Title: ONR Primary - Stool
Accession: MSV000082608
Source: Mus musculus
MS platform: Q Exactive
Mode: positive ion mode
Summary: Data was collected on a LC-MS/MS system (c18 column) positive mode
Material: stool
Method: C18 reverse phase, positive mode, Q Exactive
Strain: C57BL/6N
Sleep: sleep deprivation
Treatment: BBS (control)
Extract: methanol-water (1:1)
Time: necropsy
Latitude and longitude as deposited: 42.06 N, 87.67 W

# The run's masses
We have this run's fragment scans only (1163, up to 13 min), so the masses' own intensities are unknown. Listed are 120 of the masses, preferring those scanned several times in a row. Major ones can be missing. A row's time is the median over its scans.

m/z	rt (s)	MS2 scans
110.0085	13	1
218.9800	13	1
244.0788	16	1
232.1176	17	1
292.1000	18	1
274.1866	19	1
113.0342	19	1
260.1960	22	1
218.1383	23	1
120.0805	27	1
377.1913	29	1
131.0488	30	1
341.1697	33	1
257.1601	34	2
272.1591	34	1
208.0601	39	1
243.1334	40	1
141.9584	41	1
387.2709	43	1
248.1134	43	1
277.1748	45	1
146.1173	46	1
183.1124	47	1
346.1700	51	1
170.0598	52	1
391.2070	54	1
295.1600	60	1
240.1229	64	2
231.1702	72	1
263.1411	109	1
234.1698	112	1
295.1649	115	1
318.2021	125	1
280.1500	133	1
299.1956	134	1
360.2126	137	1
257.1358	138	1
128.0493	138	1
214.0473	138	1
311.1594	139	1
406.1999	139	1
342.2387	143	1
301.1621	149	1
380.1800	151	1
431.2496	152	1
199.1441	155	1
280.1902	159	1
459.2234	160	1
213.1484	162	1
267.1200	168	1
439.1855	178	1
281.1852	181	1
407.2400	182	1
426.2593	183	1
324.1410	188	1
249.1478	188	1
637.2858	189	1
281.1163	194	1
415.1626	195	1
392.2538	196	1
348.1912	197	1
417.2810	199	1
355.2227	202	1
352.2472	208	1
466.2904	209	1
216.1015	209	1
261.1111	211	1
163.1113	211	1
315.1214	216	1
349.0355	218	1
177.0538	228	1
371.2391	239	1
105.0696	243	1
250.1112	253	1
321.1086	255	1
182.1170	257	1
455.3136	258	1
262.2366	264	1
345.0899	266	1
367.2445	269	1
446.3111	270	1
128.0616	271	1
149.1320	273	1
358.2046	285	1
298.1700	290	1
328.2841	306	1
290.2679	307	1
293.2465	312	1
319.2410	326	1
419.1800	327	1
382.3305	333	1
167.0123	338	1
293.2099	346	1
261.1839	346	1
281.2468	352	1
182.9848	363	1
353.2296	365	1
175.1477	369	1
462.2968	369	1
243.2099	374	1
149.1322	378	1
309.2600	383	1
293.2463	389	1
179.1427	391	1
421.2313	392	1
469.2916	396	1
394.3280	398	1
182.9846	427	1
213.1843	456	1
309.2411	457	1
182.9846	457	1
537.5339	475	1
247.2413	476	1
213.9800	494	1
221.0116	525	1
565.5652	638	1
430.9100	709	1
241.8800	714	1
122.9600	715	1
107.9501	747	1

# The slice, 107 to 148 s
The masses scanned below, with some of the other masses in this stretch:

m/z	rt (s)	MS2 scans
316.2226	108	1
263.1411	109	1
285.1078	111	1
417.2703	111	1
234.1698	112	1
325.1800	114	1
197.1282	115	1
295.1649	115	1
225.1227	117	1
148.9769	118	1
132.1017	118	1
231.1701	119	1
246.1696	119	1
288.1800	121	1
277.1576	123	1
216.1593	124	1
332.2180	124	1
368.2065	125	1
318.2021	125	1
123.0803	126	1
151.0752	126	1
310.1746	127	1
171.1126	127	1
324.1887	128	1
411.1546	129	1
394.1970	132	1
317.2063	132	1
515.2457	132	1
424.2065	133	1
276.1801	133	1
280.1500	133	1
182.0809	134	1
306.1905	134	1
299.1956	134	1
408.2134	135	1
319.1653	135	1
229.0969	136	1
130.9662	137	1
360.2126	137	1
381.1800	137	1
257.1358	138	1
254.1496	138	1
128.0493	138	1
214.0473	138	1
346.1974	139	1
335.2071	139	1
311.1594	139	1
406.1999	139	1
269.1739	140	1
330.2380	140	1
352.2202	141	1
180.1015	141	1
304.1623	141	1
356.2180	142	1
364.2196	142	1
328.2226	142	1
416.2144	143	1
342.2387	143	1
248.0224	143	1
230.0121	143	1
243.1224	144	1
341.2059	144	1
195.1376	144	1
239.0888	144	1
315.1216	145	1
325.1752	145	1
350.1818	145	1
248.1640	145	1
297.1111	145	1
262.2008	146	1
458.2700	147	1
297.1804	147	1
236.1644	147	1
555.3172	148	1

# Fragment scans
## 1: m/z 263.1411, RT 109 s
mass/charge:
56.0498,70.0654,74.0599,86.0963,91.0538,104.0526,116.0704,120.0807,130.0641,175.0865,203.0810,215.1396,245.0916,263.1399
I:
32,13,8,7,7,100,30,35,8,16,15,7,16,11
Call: C11H23N2O3S+; most likely C11H22N2O3S as [M+H]+. No structure assigned. Likely class: Carboxylic acids and derivatives. This scan alone may not settle the call.
Peak formulas, by exact mass:
56.0498 = C3H6N+
70.0654 = C4H8N+ (loss of C7H15NO3S)
74.0599 = C3H8NO+ (loss of C8H15NO2S)
86.0963 = C5H12N+ (loss of C6H11NO3S)
91.0538 = C7H7+
104.0526 = C4H10NS+ (loss of C7H13NO3)
116.0704 = C5H10NO2+ (loss of C6H13NOS)
120.0807 = C8H10N+
130.0641 = C9H8N+
263.1399 = precursor

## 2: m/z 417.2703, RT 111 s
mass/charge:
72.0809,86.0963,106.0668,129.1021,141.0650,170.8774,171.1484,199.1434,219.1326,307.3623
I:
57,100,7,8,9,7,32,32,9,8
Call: C19H37N4O6+; most likely C19H36N4O6 as [M+H]+. No structure assigned. Likely class: Polypeptides.
Structure candidates for C19H36N4O6 [M+H]+, most likely first:
CCC(C)C(NC(=O)C(NC(=O)C(N)C(C)C)C(C)C)C(=O)NC(CO)C(=O)O (in silico): 8%
CC(C)CC(NC(=O)C(NC(=O)C(N)C(C)C)C(C)C)C(=O)NC(CO)C(=O)O (in silico): 3%
not listed: 89%
Peak formulas, by exact mass:
72.0809 = C4H10N+
86.0963 = C5H12N+
129.1021 = C6H13N2O+
141.0650 = C6H9N2O2+
171.1484 = C9H19N2O+
199.1434 = C10H19N2O2+
219.1326 = C9H19N2O4+ (loss of C10H18N2O2)

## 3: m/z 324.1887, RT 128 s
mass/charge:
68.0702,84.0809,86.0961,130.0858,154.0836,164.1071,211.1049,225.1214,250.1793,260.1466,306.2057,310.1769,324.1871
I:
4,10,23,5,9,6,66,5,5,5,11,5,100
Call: C14H27N3NaO4+; most likely C14H27N3O4 as [M+Na]+. No structure assigned.
Peak formulas, by exact mass:
84.0809 = C5H10N+
86.0961 = C5H12N+
130.0858 = C6H12NO2+ (loss of C8H15N2NaO2)
154.0836 = C6H13NNaO2+ (loss of C8H14N2O2)
164.1071 = C10H14NO+
211.1049 = C8H16N2NaO3+ (loss of C6H11NO)
225.1214 = C9H18N2NaO3+ (loss of C5H9NO)
324.1871 = precursor

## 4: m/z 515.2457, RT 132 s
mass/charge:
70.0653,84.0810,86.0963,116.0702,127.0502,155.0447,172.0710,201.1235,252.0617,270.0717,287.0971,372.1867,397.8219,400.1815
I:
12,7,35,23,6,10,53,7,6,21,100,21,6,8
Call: C21H35N6O9+; most likely C21H34N6O9 as [M+H]+. No structure assigned.
Peak formulas, by exact mass:
70.0653 = C4H8N+
84.0810 = C5H10N+
86.0963 = C5H12N+
116.0702 = C5H10NO2+
127.0502 = C5H7N2O2+
155.0447 = C6H7N2O3+
172.0710 = C6H10N3O3+
201.1235 = C9H17N2O3+
252.0617 = C10H10N3O5+
270.0717 = C10H12N3O6+
287.0971 = C10H15N4O6+
372.1867 = C15H26N5O6+ (loss of C6H9NO3)
400.1815 = C16H26N5O7+ (loss of C5H9NO2)

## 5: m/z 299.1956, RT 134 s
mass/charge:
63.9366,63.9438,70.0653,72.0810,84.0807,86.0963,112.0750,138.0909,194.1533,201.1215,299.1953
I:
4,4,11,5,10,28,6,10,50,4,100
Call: Ion formula probably C15H27N2O4+.
Peak formulas, by exact mass:
70.0653 = C4H8N+
72.0810 = C4H10N+
84.0807 = C5H10N+
86.0963 = C5H12N+
112.0750 = C6H10NO+ (loss of C9H17NO3)
138.0909 = C8H12NO+ (loss of C7H15NO3)
194.1533 = C12H20NO+ (loss of C3H7NO3)
299.1953 = precursor

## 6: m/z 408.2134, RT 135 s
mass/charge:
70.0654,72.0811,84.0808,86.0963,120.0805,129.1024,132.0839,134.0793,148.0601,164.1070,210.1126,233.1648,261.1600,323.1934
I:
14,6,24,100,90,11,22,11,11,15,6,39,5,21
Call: Tentatively Leu-Phe-Glu, CC(C)CC(N)C(=O)NC(Cc1ccccc1)C(=O)NC(CCC(=O)O)C(=O)O or a related isomer (C20H29N3O6, [M+H]+). Likely class: Polypeptides.
Peak formulas, by exact mass:
70.0654 = C4H8N+
72.0811 = C4H10N+
84.0808 = C5H10N+
86.0963 = C5H12N+
120.0805 = C8H10N+
129.1024 = C6H13N2O+
148.0601 = C5H10NO4+
164.1070 = C10H14NO+
210.1126 = C11H16NO3+ (loss of C9H14N2O3)
233.1648 = C14H21N2O+ (loss of C6H9NO5)
261.1600 = C15H21N2O2+ (loss of C5H9NO4)

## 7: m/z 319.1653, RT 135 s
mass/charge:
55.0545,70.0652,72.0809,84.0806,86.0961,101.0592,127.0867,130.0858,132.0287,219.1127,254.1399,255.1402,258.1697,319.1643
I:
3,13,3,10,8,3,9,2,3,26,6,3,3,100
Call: Ion formula probably C17H23N2O4+.
Peak formulas, by exact mass:
55.0545 = C4H7+
70.0652 = C4H8N+
72.0809 = C4H10N+
84.0806 = C5H10N+
86.0961 = C5H12N+
101.0592 = C5H9O2+
127.0867 = C6H11N2O+ (loss of C11H12O3)
130.0858 = C6H12NO2+ (loss of C11H11NO2)
132.0287 = C4H6NO4+ (loss of C13H17N)
219.1127 = C12H15N2O2+ (loss of C5H8O2)
254.1399 = C16H18N2O+•
319.1643 = precursor

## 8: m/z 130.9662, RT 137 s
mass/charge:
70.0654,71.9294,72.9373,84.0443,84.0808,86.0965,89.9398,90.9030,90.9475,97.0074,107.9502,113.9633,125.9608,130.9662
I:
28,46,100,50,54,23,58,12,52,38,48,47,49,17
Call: Likely inorganic or metal-containing ion.

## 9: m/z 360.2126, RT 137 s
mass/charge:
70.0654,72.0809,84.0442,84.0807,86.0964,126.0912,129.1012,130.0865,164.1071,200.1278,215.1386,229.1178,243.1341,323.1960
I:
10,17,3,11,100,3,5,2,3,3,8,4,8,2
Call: Tentatively Glu-Val-Ile, CCC(C)C(NC(=O)C(NC(=O)C(N)CCC(=O)O)C(C)C)C(=O)O or a related isomer (C16H29N3O6, [M+H]+).
Peak formulas, by exact mass:
70.0654 = C4H8N+
72.0809 = C4H10N+
84.0807 = C5H10N+
86.0964 = C5H12N+
129.1012 = C6H13N2O+
215.1386 = C10H19N2O3+ (loss of C6H11NO3)
243.1341 = C11H19N2O4+ (loss of C5H11NO2)

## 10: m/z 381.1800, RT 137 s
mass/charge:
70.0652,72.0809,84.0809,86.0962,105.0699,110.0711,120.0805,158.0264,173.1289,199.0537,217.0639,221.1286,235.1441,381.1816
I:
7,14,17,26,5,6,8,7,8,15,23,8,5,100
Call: Ion formula probably C22H25N2O4+. This scan alone may not settle the call.
Structure candidates for C22H24N2O4 [M+H]+, most likely first:
CCOc1ccccc1C1NC(=O)NC(c2ccccc2)=C1C(=O)OC(C)C: 8%
CC12CCC3c4ccc(O)c(NC(=O)c5ccno5)c4CCC3C1CCC2=O: 3%
CC12CCC3c4cc(NC(=O)c5ccno5)c(O)cc4CCC3C1CCC2=O: 3%
not listed: 86%
Peak formulas, by exact mass:
70.0652 = C4H8N+
72.0809 = C4H10N+
84.0809 = C5H10N+
86.0962 = C5H12N+
105.0699 = C8H9+
120.0805 = C8H10N+
173.1289 = C8H17N2O2+
217.0639 = C16H9O+ (loss of C6H16N2O3)
221.1286 = C12H17N2O2+ (loss of C10H8O2)
235.1441 = C13H19N2O2+ (loss of C9H6O2)
381.1816 = precursor

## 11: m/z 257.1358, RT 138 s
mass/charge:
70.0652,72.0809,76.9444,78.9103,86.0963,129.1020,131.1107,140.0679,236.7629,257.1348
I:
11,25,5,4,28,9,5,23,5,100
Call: Ion formula probably C16H18NO2+. What was isolated is the M+1 isotope of that ion.

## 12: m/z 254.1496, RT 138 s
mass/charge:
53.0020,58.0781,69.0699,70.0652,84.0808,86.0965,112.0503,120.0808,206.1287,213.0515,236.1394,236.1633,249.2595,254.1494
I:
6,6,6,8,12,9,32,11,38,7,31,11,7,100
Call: Ion formula probably C12H20N3O3+.
Peak formulas, by exact mass:
53.0020 = C3HO+
69.0699 = C5H9+ (loss of C7H11N3O3)
70.0652 = C4H8N+ (loss of C8H12N2O3)
84.0808 = C5H10N+ (loss of C7H10N2O3)
86.0965 = C5H12N+ (loss of C7H8N2O3)
112.0503 = C4H6N3O+ (loss of C8H14O2)
120.0808 = C8H10N+ (loss of C4H10N2O3)
206.1287 = C11H16N3O+ (loss of CH4O2)
236.1394 = C12H18N3O2+ (loss of H2O)
254.1494 = precursor

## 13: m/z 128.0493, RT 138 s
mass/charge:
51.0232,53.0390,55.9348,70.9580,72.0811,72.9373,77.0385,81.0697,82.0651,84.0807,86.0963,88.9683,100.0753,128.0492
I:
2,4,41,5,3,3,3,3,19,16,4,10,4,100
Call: Composition C9H6N+; not identified further. This ion alone may not settle the call.

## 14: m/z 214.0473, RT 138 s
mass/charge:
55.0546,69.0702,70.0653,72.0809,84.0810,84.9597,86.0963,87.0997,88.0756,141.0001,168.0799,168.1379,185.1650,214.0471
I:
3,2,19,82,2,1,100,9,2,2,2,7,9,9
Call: Formula candidates: C5H13NO6P+, score 0.43. Fragments with one fitting formula: 72.0809 C4H10N+, 70.0653 C4H8N+. Possible markers: 70.0653 (proline immonium).

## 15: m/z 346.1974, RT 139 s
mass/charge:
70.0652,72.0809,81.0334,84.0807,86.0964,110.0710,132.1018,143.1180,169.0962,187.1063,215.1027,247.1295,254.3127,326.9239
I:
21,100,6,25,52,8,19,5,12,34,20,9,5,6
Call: C15H28N3O6+; most likely C15H27N3O6 as [M+H]+. No structure assigned. Likely class: Polypeptides.
Structure candidates for C15H27N3O6 [M+H]+, most likely first:
Val-Asp-Ile, CCC(C)C(NC(=O)C(CC(=O)O)NC(=O)C(N)C(C)C)C(=O)O: 9%
Val-Asp-Leu, CC(C)CC(NC(=O)C(CC(=O)O)NC(=O)C(N)C(C)C)C(=O)O: 7%
not listed: 84%
Peak formulas, by exact mass:
70.0652 = C4H8N+
72.0809 = C4H10N+
81.0334 = C5H5O+
84.0807 = C5H10N+
86.0964 = C5H12N+
110.0710 = C5H8N3+
132.1018 = C6H14NO2+
143.1180 = C7H15N2O+
169.0962 = C8H13N2O2+ (loss of C7H15NO4)
187.1063 = C8H15N2O3+ (loss of C7H13NO3)
215.1027 = C9H15N2O4+ (loss of C6H13NO2)

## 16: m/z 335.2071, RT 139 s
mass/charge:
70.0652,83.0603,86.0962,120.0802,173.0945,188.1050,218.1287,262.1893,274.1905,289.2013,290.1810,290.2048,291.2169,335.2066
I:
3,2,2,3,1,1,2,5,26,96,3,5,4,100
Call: Formula candidates: C17H27N4O3+, score 0.89. The first would be C17H26N4O3 as [M+H]+. If C17H27N4O3+: peaks explained: 291.2169 C16H27N4O+, 289.2013 C16H25N4O+, 274.1905 C16H24N3O+. Mass differences fit CH2O2 to 289.2013.

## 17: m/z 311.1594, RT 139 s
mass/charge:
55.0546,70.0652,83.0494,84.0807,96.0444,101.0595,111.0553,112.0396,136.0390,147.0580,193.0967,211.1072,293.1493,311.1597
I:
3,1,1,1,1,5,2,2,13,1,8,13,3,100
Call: Ion formula probably C15H23N2O5+. This scan alone may not settle the call.
Peak formulas, by exact mass:
55.0546 = C4H7+
70.0652 = C4H8N+
83.0494 = C5H7O+
84.0807 = C5H10N+
96.0444 = C5H6NO+
101.0595 = C5H9O2+
111.0553 = C5H7N2O+
112.0396 = C5H6NO2+ (loss of C10H17NO3)
136.0390 = C7H6NO2+ (loss of C8H17NO3)
193.0967 = C10H13N2O2+ (loss of C5H10O3)
211.1072 = C10H15N2O3+ (loss of C5H8O2)
293.1493 = C15H21N2O4+ (loss of H2O)
311.1597 = precursor

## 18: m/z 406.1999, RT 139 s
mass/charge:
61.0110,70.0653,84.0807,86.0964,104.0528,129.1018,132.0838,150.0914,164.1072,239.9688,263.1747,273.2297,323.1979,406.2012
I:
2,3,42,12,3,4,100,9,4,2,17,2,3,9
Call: Ion formula probably C17H32N3O6S+.
Structure candidates for C17H31N3O6S [M+H]+, most likely first:
CSCCC(C(=O)NC(CCC(=O)O)C(=O)NC(C(=O)O)C(C)C)N(C)C (in silico): 13%
not listed: 87%
Peak formulas, by exact mass:
84.0807 = C5H10N+
86.0964 = C5H12N+
129.1018 = C6H13N2O+
132.0838 = C6H14NS+
150.0914 = C9H12NO+
263.1747 = C15H23N2O2+
406.2012 = precursor

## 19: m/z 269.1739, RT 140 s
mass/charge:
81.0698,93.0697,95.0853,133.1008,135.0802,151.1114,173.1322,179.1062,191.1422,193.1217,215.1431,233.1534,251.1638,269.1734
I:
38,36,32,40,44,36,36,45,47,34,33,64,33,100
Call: Mass differences fit H2O to 251.1638, 2 H2O to 233.1534, 3 H2O to 215.1431. Fragments with one fitting formula: 151.1114 C10H15O+, 135.0802 C9H11O+, 133.1008 C10H13+, 95.0853 C7H11+, 93.0697 C7H9+, 81.0698 C6H9+.

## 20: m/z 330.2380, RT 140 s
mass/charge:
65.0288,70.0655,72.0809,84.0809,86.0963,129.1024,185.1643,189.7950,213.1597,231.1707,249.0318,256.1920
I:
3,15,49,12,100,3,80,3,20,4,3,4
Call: C16H32N3O4+; most likely C16H31N3O4 as [M+H]+. No structure assigned.
Structure candidates for C16H31N3O4 [M+H]+, most likely first:
Leu-Val-Val, CC(C)CC(N)C(=O)NC(C(=O)NC(C(=O)O)C(C)C)C(C)C: 11%
Ile-Val-Val, CCC(C)C(N)C(=O)NC(C(=O)NC(C(=O)O)C(C)C)C(C)C: 5%
Val-Ile-Val, CCC(C)C(NC(=O)C(N)C(C)C)C(=O)NC(C(=O)O)C(C)C: 5%
Val-Leu-Val, CC(C)CC(NC(=O)C(N)C(C)C)C(=O)NC(C(=O)O)C(C)C: 3%
not listed: 76%
Peak formulas, by exact mass:
70.0655 = C4H8N+
72.0809 = C4H10N+
84.0809 = C5H10N+
86.0963 = C5H12N+
185.1643 = C10H21N2O+ (loss of C6H11NO3)
213.1597 = C11H21N2O2+ (loss of C5H11NO2)
231.1707 = C11H23N2O3+ (loss of C5H9NO)

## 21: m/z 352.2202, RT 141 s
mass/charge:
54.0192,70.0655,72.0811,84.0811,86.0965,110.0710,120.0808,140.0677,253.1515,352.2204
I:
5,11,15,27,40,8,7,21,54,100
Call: Appears at about the same time as scan 20, and together they fit one molecule, C16H31N3O4, as [M+H]+ there and [M+Na]+ here. So this ion is probably C16H31N3NaO4+.
Structure candidates for C16H31N3O4 [M+Na]+, most likely first:
Val-Ile-Val, CCC(C)C(NC(=O)C(N)C(C)C)C(=O)NC(C(=O)O)C(C)C: 13%
Ile-Val-Val, CCC(C)C(N)C(=O)NC(C(=O)NC(C(=O)O)C(C)C)C(C)C: 9%
Val-Leu-Val, CC(C)CC(NC(=O)C(N)C(C)C)C(=O)NC(C(=O)O)C(C)C: 4%
not listed: 74%
Peak formulas, by exact mass:
70.0655 = C4H8N+
72.0811 = C4H10N+
84.0811 = C5H10N+
86.0965 = C5H12N+
110.0710 = C5H8N3+
120.0808 = C8H10N+
140.0677 = C5H11NNaO2+
253.1515 = C11H22N2NaO3+ (loss of C5H9NO)
352.2204 = precursor

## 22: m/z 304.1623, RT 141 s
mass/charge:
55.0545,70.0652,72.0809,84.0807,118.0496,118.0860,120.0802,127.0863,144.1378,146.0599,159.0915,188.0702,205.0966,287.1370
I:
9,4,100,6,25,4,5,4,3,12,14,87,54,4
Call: Formula candidates: C14H23N3NaO3+, score 0.11. Fragments with one fitting formula: 120.0802 C8H10N+, 118.0496 C4H8NO3+, 84.0807 C5H10N+, 72.0809 C4H10N+, 55.0545 C4H7+.

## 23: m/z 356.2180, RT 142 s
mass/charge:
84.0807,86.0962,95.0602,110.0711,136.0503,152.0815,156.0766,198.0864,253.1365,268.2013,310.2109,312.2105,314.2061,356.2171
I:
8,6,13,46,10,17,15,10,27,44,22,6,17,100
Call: Ion formula probably C17H30N3O5+.
Structure candidates for C17H29N3O5 [M+H]+, most likely first:
N(alpha)-acetyl-N(tele)-(1,4-dihydroxynonan-3-yl)-histidine, CCCCCC(O)C(CCO)n1cnc(CC(NC(C)=O)C(=O)O)c1: 41%
not listed: 59%
Peak formulas, by exact mass:
84.0807 = C5H10N+
86.0962 = C5H12N+
95.0602 = C5H7N2+
110.0711 = C5H8N3+
136.0503 = C6H6N3O+
152.0815 = C7H10N3O+
156.0766 = C6H10N3O2+
198.0864 = C8H12N3O3+ (loss of C9H18O2)
268.2013 = C14H26N3O2+ (loss of C3H4O3)
310.2109 = C16H28N3O3+ (loss of CH2O2)
314.2061 = C15H28N3O4+ (loss of C2H2O)
356.2171 = precursor

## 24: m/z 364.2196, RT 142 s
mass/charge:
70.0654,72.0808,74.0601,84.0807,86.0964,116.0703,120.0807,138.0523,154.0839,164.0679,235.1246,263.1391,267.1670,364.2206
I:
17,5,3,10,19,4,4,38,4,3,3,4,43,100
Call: C17H31N3NaO4+; most likely C17H31N3O4 as [M+Na]+. No structure assigned.
Structure candidates for C17H31N3O4 [M+Na]+, most likely first:
Ile-Leu-Pro, CCC(C)C(N)C(=O)NC(CC(C)C)C(=O)N1CCCC1C(=O)O: 6%
Ile-Ile-Pro, CCC(C)C(N)C(=O)NC(C(=O)N1CCCC1C(=O)O)C(C)CC: 5%
not listed: 89%
Peak formulas, by exact mass:
70.0654 = C4H8N+
72.0808 = C4H10N+
74.0601 = C3H8NO+
84.0807 = C5H10N+
86.0964 = C5H12N+
116.0703 = C5H10NO2+
120.0807 = C8H10N+
138.0523 = C5H9NNaO2+
154.0839 = C6H13NNaO2+
164.0679 = C7H11NNaO2+
263.1391 = C14H19N2O3+
267.1670 = C12H24N2NaO3+ (loss of C5H7NO)
364.2206 = precursor

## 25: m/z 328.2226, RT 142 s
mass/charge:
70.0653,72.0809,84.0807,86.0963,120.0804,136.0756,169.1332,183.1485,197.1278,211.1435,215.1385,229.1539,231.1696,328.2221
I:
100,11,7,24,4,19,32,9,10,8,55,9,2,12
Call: Tentatively Ile-Pro-Val, CCC(C)C(N)C(=O)N1CCCC1C(=O)NC(C(=O)O)C(C)C or a related isomer (C16H29N3O4, [M+H]+).
Peak formulas, by exact mass:
70.0653 = C4H8N+
72.0809 = C4H10N+
84.0807 = C5H10N+
86.0963 = C5H12N+
136.0756 = C8H10NO+ (loss of C8H20N2O3)
169.1332 = C9H17N2O+ (loss of C7H13NO3)
183.1485 = C10H19N2O+ (loss of C6H11NO3)
197.1278 = C10H17N2O2+ (loss of C6H13NO2)
211.1435 = C11H19N2O2+ (loss of C5H11NO2)
215.1385 = C10H19N2O3+ (loss of C6H11NO)
229.1539 = C11H21N2O3+ (loss of C5H9NO)
328.2221 = precursor

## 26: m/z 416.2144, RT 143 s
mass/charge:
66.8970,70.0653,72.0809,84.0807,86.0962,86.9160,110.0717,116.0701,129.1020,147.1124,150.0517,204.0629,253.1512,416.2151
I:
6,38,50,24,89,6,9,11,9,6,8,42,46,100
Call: Tentatively Leu-Val-Tyr, CC(C)CC(N)C(=O)NC(C(=O)NC(Cc1ccc(O)cc1)C(=O)O)C(C)C or a related isomer (C20H31N3O5, [M+Na]+). Likely class: Polypeptides. This ion alone may not settle the call.
Peak formulas, by exact mass:
70.0653 = C4H8N+
72.0809 = C4H10N+
84.0807 = C5H10N+
86.0962 = C5H12N+
110.0717 = C5H8N3+
116.0701 = C5H10NO2+
129.1020 = C6H13N2O+
147.1124 = C6H15N2O2+
150.0517 = C6H9NNaO2+
204.0629 = C9H11NNaO3+
253.1512 = C11H22N2NaO3+ (loss of C9H9NO2)
416.2151 = precursor

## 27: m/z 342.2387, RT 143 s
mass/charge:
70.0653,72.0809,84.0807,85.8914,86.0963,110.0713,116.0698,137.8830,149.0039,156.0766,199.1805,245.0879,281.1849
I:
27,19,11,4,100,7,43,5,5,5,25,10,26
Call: Appears at about the same time as scan 24, and together they fit one molecule, C17H31N3O4, as [M+Na]+ there and [M+H]+ here. Tentatively Ile-Ile-Pro, CCC(C)C(N)C(=O)NC(C(=O)N1CCCC1C(=O)O)C(C)CC or a related isomer (C17H31N3O4, [M+H]+). Likely class: Carboxylic acids and derivatives.
Structure candidates for C17H31N3O4 [M+H]+, most likely first:
Ile-Ile-Pro, CCC(C)C(N)C(=O)NC(C(=O)N1CCCC1C(=O)O)C(C)CC: 24%
Ile-Leu-Pro, CCC(C)C(N)C(=O)NC(CC(C)C)C(=O)N1CCCC1C(=O)O: 8%
Leu-Ile-Pro, CCC(C)C(NC(=O)C(N)CC(C)C)C(=O)N1CCCC1C(=O)O: 5%
Leu-Leu-Pro, CC(C)CC(N)C(=O)NC(CC(C)C)C(=O)N1CCCC1C(=O)O: 5%
not listed: 58%
Peak formulas, by exact mass:
70.0653 = C4H8N+
72.0809 = C4H10N+
84.0807 = C5H10N+
86.0963 = C5H12N+
110.0713 = C5H8N3+
116.0698 = C5H10NO2+
156.0766 = C6H10N3O2+ (loss of C11H22O2)
199.1805 = C11H23N2O+ (loss of C6H9NO3)
281.1849 = C15H25N2O3+ (loss of C2H7NO)

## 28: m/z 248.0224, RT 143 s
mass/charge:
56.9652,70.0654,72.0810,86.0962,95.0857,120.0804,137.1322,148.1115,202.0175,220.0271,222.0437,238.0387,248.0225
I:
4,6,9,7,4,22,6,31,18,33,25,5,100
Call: Reads as calcium adduct ion (CaC10H10NO4+). This scan alone may not settle the call.

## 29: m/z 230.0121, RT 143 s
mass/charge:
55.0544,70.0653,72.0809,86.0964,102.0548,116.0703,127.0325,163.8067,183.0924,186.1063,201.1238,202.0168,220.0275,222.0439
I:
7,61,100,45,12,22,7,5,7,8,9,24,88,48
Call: Mass differences fit CO to 202.0168. Fragments with one fitting formula: 55.0544 C4H7+.

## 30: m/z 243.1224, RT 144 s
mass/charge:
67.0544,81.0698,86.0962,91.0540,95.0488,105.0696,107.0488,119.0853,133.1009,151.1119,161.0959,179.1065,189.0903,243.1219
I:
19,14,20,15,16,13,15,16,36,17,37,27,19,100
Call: Mass differences fit 3 H2O to 189.0903, CH2O2 + H2O to 179.1065, C6H10O5 to 81.0698. Fragments with one fitting formula: 151.1119 C10H15O+, 133.1009 C10H13+, 119.0853 C9H11+, 107.0488 C7H7O+, 105.0696 C8H9+, 95.0488 C6H7O+, 91.0540 C7H7+, 86.0962 C5H12N+, 81.0698 C6H9+, 67.0544 C5H7+. Possible markers: 91.0540 (benzyl or tropylium), 86.0962 (leucine or isoleucine immonium).

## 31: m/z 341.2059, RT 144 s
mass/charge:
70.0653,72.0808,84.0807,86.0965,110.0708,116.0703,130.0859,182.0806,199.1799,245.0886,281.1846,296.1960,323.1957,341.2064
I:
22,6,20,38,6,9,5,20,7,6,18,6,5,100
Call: Ion formula probably C17H29N2O5+. This ion alone may not settle the call.
Peak formulas, by exact mass:
70.0653 = C4H8N+
72.0808 = C4H10N+
84.0807 = C5H10N+
86.0965 = C5H12N+
116.0703 = C5H10NO2+
130.0859 = C6H12NO2+
182.0806 = C9H12NO3+ (loss of C8H17NO2)
199.1799 = C11H23N2O+ (loss of C6H6O4)
281.1846 = C15H25N2O3+ (loss of C2H4O2)
323.1957 = C17H27N2O4+ (loss of H2O)
341.2064 = precursor

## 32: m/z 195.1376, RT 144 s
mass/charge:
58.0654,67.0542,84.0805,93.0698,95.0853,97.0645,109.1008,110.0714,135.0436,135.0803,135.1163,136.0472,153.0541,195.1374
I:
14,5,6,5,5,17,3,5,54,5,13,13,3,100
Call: Mass differences fit C2H4O2 to 135.1163. Fragments with one fitting formula: 135.1163 C10H15+, 135.0803 C9H11O+, 109.1008 C8H13+, 97.0645 C6H9O+, 95.0853 C7H11+, 93.0698 C7H9+, 67.0542 C5H7+, 58.0654 C3H8N+.

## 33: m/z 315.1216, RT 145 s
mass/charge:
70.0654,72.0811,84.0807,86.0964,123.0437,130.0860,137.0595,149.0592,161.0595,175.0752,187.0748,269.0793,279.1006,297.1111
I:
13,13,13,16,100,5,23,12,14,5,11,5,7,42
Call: Mass differences fit H2O to 297.1111. Fragments with one fitting formula: 130.0860 C6H12NO2+, 123.0437 C7H7O2+, 86.0964 C5H12N+, 84.0807 C5H10N+, 72.0811 C4H10N+, 70.0654 C4H8N+. Possible markers: 86.0964 (leucine or isoleucine immonium).

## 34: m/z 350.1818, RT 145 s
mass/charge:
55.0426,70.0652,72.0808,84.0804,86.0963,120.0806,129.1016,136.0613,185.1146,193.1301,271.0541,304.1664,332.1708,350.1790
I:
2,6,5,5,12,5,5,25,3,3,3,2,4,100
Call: Formula candidates: C16H24N5O4+, score 0.12. Mass differences fit H2O to 332.1708. Fragments with one fitting formula: 136.0613 C5H6N5+, 129.1016 C6H13N2O+, 120.0806 C8H10N+, 86.0963 C5H12N+, 84.0804 C5H10N+, 72.0808 C4H10N+, 70.0652 C4H8N+. Possible markers: 136.0613 (protonated adenine), 120.0806 (phenylalanine immonium), 86.0963 (leucine or isoleucine immonium).

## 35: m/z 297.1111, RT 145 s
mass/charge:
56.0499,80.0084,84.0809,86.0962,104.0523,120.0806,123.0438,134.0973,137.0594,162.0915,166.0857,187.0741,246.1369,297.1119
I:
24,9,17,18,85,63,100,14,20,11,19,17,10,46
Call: Fragments with one fitting formula: 123.0438 C7H7O2+, 120.0806 C8H10N+, 86.0962 C5H12N+, 84.0809 C5H10N+, 56.0499 C3H6N+. Possible markers: 120.0806 (phenylalanine immonium), 86.0962 (leucine or isoleucine immonium), 84.0809 (lysine or pipecolate immonium).

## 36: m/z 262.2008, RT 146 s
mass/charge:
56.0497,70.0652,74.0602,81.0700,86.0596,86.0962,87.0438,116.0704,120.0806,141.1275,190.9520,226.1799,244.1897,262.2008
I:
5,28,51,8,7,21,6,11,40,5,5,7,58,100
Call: C13H28NO4+; most likely C13H27NO4 as [M+H]+. No structure assigned.
Peak formulas, by exact mass:
56.0497 = C3H6N+
70.0652 = C4H8N+ (loss of C9H20O4)
74.0602 = C3H8NO+ (loss of C10H20O3)
81.0700 = C6H9+
86.0596 = C4H8NO+ (loss of C9H20O3)
86.0962 = C5H12N+ (loss of C8H16O4)
87.0438 = C4H7O2+ (loss of C9H21NO2)
116.0704 = C5H10NO2+ (loss of C8H18O2)
120.0806 = C8H10N+
141.1275 = C9H17O+ (loss of C4H11NO3)
226.1799 = C13H24NO2+ (loss of 2 H2O)
244.1897 = C13H26NO3+ (loss of H2O)
262.2008 = precursor

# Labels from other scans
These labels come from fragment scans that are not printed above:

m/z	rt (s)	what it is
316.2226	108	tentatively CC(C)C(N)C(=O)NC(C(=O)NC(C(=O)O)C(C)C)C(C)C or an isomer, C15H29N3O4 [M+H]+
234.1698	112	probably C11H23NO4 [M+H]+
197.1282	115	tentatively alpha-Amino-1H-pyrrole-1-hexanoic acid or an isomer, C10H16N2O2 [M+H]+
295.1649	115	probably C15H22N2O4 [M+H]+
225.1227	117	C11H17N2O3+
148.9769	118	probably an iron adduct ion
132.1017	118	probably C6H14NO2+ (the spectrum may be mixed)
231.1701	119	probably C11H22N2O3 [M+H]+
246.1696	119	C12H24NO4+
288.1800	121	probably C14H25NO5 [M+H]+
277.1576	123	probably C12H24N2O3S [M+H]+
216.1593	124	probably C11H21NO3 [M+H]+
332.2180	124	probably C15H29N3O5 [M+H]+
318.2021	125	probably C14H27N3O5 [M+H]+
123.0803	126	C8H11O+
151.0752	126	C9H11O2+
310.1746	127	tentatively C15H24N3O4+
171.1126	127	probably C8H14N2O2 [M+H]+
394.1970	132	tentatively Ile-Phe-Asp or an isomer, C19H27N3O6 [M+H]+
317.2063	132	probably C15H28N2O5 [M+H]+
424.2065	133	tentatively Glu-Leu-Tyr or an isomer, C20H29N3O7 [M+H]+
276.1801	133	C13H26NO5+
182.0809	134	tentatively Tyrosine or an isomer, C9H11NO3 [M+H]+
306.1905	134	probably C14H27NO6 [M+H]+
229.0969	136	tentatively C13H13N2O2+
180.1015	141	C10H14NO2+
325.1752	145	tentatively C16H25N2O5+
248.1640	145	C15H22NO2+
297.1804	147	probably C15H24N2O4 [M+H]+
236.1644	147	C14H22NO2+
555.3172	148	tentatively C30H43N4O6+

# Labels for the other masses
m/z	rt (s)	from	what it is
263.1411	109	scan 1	probably C11H22N2O3S [M+H]+
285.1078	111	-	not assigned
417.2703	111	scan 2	probably C19H36N4O6 [M+H]+
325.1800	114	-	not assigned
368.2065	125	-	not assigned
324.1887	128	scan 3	probably C14H27N3O4 [M+Na]+
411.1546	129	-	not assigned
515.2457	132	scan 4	probably C21H34N6O9 [M+H]+
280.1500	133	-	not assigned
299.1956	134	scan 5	tentatively C15H27N2O4+
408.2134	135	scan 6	tentatively Leu-Phe-Glu or an isomer, C20H29N3O6 [M+H]+
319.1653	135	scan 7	tentatively C17H23N2O4+
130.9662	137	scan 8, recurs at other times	probably an inorganic or metal-containing ion (perhaps background, or a peak's tail)
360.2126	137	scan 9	tentatively Glu-Val-Ile or an isomer, C16H29N3O6 [M+H]+
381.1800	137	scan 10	tentatively C22H25N2O4+
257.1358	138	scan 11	perhaps an isotope peak of C16H18NO2+
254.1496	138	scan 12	tentatively C12H20N3O3+
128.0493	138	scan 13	probably C9H6N+
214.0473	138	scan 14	not assigned
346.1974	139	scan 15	probably C15H27N3O6 [M+H]+
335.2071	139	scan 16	not assigned
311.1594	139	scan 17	tentatively C15H23N2O5+
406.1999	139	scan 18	tentatively C17H32N3O6S+
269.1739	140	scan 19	not assigned
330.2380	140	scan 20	probably C16H31N3O4 [M+H]+
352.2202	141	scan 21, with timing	probably [M+Na]+ of the molecule that gives 330.2380 (C16H31N3O4)
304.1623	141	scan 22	not assigned
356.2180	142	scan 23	tentatively C17H30N3O5+
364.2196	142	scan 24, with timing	probably [M+Na]+ of the molecule that gives 342.2387 (tentatively Ile-Ile-Pro or an isomer)
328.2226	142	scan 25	tentatively Ile-Pro-Val or an isomer, C16H29N3O4 [M+H]+
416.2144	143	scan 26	tentatively Leu-Val-Tyr or an isomer, C20H31N3O5 [M+Na]+
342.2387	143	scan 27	tentatively Ile-Ile-Pro or an isomer, C17H31N3O4 [M+H]+
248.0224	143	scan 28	probably a calcium adduct ion
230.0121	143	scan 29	not assigned
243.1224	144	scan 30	not assigned
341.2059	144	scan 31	tentatively C17H29N2O5+
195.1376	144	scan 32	not assigned
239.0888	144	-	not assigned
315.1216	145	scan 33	not assigned
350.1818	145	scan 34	not assigned
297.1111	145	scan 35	not assigned
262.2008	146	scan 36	probably C13H27NO4 [M+H]+
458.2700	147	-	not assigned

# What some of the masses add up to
- At 140 s, 2 masses probably come from one molecule, C16H31N3O4: 330.2380 [M+H]+ and 352.2202 [M+Na]+.
- At 143 s, 2 masses probably come from one molecule, tentatively Ile-Ile-Pro or an isomer (C17H31N3O4): 342.2387 [M+H]+ and 364.2196 [M+Na]+.